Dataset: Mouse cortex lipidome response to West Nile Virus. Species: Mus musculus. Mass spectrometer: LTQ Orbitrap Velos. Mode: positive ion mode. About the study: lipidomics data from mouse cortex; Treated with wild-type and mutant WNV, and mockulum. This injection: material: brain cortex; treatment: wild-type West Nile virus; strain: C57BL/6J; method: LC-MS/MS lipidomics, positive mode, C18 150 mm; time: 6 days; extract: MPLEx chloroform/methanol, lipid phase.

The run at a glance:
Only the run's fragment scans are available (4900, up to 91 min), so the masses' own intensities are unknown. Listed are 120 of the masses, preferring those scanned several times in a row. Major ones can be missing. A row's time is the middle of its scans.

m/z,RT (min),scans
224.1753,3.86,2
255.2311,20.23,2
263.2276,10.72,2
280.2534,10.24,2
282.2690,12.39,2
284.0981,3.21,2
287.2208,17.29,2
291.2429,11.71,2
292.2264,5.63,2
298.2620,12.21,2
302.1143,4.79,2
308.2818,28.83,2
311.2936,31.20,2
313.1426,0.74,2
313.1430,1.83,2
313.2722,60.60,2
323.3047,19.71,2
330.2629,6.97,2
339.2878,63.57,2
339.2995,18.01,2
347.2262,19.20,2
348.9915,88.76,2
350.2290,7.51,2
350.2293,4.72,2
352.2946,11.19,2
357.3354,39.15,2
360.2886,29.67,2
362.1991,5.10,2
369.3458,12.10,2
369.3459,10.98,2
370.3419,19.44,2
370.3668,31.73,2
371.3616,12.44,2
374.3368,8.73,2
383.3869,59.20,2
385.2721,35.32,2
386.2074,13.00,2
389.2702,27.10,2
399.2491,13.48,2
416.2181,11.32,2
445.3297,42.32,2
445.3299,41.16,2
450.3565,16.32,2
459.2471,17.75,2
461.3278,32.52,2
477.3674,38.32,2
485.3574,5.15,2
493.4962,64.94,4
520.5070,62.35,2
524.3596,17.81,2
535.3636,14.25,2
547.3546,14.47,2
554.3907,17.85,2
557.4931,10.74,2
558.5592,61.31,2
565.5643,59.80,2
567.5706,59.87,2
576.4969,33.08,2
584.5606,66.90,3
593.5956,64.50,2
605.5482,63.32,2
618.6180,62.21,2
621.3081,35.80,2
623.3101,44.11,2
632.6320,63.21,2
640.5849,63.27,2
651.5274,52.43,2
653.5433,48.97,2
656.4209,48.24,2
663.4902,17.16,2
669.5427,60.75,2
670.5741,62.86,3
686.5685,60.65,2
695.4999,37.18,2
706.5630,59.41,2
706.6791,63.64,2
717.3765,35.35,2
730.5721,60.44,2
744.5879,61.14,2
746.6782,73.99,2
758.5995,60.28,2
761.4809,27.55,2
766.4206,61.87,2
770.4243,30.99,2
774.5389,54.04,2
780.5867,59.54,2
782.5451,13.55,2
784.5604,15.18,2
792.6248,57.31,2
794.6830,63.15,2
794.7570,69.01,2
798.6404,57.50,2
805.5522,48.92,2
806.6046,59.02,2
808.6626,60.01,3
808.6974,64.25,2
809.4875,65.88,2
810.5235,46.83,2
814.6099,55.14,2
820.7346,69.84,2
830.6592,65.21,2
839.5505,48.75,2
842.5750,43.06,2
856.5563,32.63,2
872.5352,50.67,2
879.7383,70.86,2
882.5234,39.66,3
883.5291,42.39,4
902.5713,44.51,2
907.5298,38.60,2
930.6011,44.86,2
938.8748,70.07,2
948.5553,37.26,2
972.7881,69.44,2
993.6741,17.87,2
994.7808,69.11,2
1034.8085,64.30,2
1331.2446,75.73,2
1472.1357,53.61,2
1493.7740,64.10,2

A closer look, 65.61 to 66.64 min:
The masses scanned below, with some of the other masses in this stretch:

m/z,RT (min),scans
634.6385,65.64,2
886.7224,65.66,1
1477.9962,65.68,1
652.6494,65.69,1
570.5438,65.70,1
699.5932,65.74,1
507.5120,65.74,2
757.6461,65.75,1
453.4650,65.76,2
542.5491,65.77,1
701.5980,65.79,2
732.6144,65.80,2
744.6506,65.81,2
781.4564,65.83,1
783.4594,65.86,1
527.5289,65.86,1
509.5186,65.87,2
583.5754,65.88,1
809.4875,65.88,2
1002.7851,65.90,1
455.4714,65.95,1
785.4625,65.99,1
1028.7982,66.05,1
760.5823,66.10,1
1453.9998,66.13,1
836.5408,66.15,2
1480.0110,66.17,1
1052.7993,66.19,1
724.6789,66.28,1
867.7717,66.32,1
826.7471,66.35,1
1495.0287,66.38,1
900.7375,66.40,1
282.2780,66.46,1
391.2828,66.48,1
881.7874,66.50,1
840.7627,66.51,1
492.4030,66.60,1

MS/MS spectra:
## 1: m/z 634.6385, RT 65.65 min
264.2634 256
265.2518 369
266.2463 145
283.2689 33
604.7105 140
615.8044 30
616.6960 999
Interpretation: Ion formula probably C42H82NO2+. What was isolated is the M+2 isotope of that ion.

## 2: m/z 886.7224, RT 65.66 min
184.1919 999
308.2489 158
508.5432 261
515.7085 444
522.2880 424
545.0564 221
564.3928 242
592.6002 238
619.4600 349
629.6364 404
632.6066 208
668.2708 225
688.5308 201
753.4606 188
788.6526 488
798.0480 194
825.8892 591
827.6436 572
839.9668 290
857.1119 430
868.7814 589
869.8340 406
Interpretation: Ion formula probably C51H101NO8P+. A better scan would help confirm this.

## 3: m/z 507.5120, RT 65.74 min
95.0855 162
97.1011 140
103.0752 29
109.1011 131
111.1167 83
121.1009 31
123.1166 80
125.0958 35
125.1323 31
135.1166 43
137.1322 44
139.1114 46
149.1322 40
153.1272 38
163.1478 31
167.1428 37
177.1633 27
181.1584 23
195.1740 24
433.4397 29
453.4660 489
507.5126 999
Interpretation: Ion formula probably C34H67O2+. Confidence 0.52.
Peak assignments:
95.0855 = C7H11+
97.1011 = C7H13+
103.0752 = C5H11O2+
109.1011 = C8H13+
111.1167 = C8H15+
121.1009 = C9H13+
123.1166 = C9H15+
125.0958 = C8H13O+
125.1323 = C9H17+
135.1166 = C10H15+
137.1322 = C10H17+
139.1114 = C9H15O+
149.1322 = C11H17+
153.1272 = C10H17O+
163.1478 = C12H19+
167.1428 = C11H19O+
177.1633 = C13H21+
181.1584 = C12H21O+
195.1740 = C13H23O+
433.4397 = C30H57O+ loss of C4H10O
453.4660 = C30H61O2+ loss of C4H6
507.5126 = C34H67O2+ (precursor)

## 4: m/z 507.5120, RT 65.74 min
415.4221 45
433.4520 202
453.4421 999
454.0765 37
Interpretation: Ion formula probably C34H67O2+. A better scan would help confirm this. Much of the strong signal is not assigned to this ion.

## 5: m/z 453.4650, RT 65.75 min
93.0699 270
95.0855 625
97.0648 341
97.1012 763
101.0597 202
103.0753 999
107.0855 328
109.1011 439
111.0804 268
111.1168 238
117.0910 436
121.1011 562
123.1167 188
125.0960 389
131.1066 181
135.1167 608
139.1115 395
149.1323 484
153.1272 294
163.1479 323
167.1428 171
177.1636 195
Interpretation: Tentatively methyl nonacosanoate, CCCCCCCCCCCCCCCCCCCCCCCCCCCCC(=O)OC or a related isomer (C30H60O2, [M+H]+). Confidence 0.51.
Peak assignments:
93.0699 = C7H9+
95.0855 = C7H11+
97.0648 = C6H9O+
97.1012 = C7H13+
101.0597 = C5H9O2+
103.0753 = C5H11O2+
107.0855 = C8H11+
109.1011 = C8H13+
111.0804 = C7H11O+
111.1168 = C8H15+
117.0910 = C6H13O2+
121.1011 = C9H13+
123.1167 = C9H15+
125.0960 = C8H13O+
131.1066 = C7H15O2+
135.1167 = C10H15+
139.1115 = C9H15O+
149.1323 = C11H17+
153.1272 = C10H17O+
163.1479 = C12H19+
167.1428 = C11H19O+
177.1636 = C13H21+
Ranked candidates for C30H60O2 [M+H]+:
methyl nonacosanoate, CCCCCCCCCCCCCCCCCCCCCCCCCCCCC(=O)OC 0.37
ethyl octacosanoate, CCCCCCCCCCCCCCCCCCCCCCCCCCCC(=O)OCC 0.06
Octyl docosanoate, CCCCCCCCCCCCCCCCCCCCCC(=O)OCCCCCCCC 0.04
something else 0.53

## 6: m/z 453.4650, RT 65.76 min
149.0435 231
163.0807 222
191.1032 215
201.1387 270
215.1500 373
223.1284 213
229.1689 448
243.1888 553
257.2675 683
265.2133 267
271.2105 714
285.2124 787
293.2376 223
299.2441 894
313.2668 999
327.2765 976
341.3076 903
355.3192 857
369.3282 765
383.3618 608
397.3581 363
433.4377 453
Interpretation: Ion formula probably C30H61O2+. Much of the strong signal is not assigned to this ion.

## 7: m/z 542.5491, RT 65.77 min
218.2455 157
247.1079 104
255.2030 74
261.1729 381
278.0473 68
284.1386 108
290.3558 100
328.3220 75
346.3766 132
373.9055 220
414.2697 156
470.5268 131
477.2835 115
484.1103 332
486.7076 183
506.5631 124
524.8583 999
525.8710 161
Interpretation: Ion formula probably C34H72NO3+. A better scan would help confirm this.

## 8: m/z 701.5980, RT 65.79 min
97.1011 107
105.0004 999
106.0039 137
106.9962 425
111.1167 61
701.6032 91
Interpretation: Small ions: 111.1167 C8H15+, 97.1011 C7H13+.

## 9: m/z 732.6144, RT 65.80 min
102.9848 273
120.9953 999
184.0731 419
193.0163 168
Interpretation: Tentative formulas, best first: C42H86NO6S+ 0.15.

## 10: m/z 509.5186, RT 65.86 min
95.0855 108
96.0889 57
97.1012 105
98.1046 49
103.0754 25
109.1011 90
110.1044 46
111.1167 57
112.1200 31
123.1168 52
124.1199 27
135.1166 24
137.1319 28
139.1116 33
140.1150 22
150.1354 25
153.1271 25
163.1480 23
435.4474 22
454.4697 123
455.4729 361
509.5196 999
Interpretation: Small ions: 163.1480 C12H19+, 153.1271 C10H17O+, 139.1116 C9H15O+, 137.1319 C10H17+, 135.1166 C10H15+, 123.1168 C9H15+, 111.1167 C8H15+, 109.1011 C8H13+, 103.0754 C5H11O2+, 97.1012 C7H13+, 95.0855 C7H11+.

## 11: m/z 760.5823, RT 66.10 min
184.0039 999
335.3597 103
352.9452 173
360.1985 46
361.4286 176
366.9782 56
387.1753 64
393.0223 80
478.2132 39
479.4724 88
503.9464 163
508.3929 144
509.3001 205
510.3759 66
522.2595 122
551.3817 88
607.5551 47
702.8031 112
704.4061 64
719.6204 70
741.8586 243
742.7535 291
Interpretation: Ion formula probably C42H83NO8P+.

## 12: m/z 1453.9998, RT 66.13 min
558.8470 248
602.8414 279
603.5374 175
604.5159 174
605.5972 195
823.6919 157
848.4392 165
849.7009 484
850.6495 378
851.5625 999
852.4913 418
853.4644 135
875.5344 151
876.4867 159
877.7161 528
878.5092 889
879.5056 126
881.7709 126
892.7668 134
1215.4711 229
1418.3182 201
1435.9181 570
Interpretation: Ion formula probably C81H147O17P2+. Another ion of the same compound would help confirm this. Much of the strong signal is not assigned to this ion.

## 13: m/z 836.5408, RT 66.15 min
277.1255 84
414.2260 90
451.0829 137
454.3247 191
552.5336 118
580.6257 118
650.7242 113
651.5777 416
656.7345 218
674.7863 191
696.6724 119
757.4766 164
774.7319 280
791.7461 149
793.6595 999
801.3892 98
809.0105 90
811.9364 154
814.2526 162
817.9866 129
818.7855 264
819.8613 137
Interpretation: Ion formula probably C46H79NO10P+.

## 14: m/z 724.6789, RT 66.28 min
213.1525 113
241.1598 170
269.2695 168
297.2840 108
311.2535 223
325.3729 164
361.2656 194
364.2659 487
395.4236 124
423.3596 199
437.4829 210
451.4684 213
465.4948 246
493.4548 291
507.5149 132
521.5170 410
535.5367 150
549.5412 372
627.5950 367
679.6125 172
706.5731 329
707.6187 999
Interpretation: Ion formula probably C45H90NO5+. A better scan would help confirm this.

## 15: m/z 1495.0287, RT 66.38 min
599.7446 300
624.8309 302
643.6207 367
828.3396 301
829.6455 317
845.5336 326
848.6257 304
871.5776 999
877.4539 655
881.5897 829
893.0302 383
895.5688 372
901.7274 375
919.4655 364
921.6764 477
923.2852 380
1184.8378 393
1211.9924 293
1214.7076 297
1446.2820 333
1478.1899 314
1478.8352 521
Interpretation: Ion formula probably C83H150NO17P2+. Much of the strong signal is not assigned to this ion.

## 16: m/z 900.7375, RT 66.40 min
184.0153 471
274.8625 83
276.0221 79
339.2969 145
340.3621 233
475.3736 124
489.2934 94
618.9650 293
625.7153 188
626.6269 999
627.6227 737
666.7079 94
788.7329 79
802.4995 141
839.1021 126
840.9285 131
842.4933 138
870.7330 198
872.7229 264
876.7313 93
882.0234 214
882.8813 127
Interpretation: Ion formula probably C52H103NO8P+.

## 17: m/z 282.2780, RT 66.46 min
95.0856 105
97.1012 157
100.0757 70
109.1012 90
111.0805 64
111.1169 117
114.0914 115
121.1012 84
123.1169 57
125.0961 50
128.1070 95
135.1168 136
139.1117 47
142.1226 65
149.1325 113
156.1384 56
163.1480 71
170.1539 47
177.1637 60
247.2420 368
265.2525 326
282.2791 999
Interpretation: Tentatively the lipid FA 18:1 amide (C18H35NO, [M+H]+). Confidence 0.53.
Peak assignments:
95.0856 = C7H11+ loss of C11H25NO
97.1012 = C7H13+ loss of C11H23NO
100.0757 = C5H10NO+ loss of C13H26
109.1012 = C8H13+ loss of C10H23NO
111.0805 = C7H11O+ loss of C11H25N
111.1169 = C8H15+ loss of C10H21NO
114.0914 = C6H12NO+ loss of C12H24
121.1012 = C9H13+
123.1169 = C9H15+ loss of C9H21NO
125.0961 = C8H13O+ loss of C10H23N
128.1070 = C7H14NO+ loss of C11H22
135.1168 = C10H15+
139.1117 = C9H15O+ loss of C9H21N
142.1226 = C8H16NO+ loss of C10H20
149.1325 = C11H17+
156.1384 = C9H18NO+ loss of C9H18
170.1539 = C10H20NO+ loss of C8H16
247.2420 = C18H31+ loss of H2O + NH3
265.2525 = C18H33O+ loss of NH3
282.2791 = C18H36NO+ (precursor)

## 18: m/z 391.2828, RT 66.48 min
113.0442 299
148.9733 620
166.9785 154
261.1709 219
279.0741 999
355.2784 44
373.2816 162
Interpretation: Ion formula probably C24H39O4+. A better scan would help confirm this. Much of the strong signal is not assigned to this ion.

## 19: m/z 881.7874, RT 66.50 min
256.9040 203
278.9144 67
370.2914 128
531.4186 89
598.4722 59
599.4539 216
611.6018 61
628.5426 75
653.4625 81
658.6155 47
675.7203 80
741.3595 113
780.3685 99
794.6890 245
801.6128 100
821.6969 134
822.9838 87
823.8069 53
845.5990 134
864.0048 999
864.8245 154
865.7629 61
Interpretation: Ion formula probably C53H105N2O7+. Another ion of the same compound would help confirm this.

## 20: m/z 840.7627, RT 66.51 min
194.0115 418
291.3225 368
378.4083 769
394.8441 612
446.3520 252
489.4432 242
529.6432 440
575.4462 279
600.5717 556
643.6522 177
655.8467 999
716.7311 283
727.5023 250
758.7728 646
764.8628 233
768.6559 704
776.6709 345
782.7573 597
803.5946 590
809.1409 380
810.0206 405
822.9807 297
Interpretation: Ion formula probably C51H102NO7+. A better scan would help confirm this.

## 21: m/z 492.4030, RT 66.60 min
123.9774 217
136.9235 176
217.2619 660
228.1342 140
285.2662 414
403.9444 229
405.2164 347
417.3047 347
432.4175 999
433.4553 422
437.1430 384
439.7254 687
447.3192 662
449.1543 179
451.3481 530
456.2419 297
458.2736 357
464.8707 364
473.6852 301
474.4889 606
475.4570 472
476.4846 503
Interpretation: Ion formula probably C30H54NO4+.

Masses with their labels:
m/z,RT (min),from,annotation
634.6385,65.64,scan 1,perhaps an isotope peak of C42H82NO2+
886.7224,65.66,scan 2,tentatively C51H101NO8P+
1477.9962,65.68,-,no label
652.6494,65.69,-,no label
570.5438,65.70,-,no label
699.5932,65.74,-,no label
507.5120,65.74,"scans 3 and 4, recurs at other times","tentatively C34H67O2+ (perhaps background, or a peak's tail)"
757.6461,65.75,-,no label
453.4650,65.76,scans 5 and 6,"tentatively methyl nonacosanoate or an isomer, C30H60O2 [M+H]+"
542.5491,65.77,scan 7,tentatively C34H72NO3+
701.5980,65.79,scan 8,no label
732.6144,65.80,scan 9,no label
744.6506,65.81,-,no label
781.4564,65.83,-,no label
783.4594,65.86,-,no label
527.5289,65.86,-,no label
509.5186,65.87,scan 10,no label
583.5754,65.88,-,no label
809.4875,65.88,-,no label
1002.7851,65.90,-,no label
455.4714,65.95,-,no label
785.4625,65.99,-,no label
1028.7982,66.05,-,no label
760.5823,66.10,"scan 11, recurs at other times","tentatively C42H83NO8P+ (perhaps background, or a peak's tail)"
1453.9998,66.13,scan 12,tentatively C81H147O17P2+ (the spectrum may be mixed)
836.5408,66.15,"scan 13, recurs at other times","tentatively C46H79NO10P+ (perhaps background, or a peak's tail)"
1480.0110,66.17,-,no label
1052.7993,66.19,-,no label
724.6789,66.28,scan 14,tentatively C45H90NO5+
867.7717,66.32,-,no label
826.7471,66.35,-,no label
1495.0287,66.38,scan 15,tentatively C83H150NO17P2+ (the spectrum may be mixed)
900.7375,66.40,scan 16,tentatively C52H103NO8P+
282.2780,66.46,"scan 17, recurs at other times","tentatively FA 18:1 amide, C18H35NO [M+H]+, usually a lab contaminant (perhaps background, or a peak's tail)"
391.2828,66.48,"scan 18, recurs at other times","tentatively C24H39O4+ (the spectrum may be mixed) (perhaps background, or a peak's tail)"
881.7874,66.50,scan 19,tentatively C53H105N2O7+
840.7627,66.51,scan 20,tentatively C51H102NO7+
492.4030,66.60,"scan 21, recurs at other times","tentatively C30H54NO4+ (perhaps background, or a peak's tail)"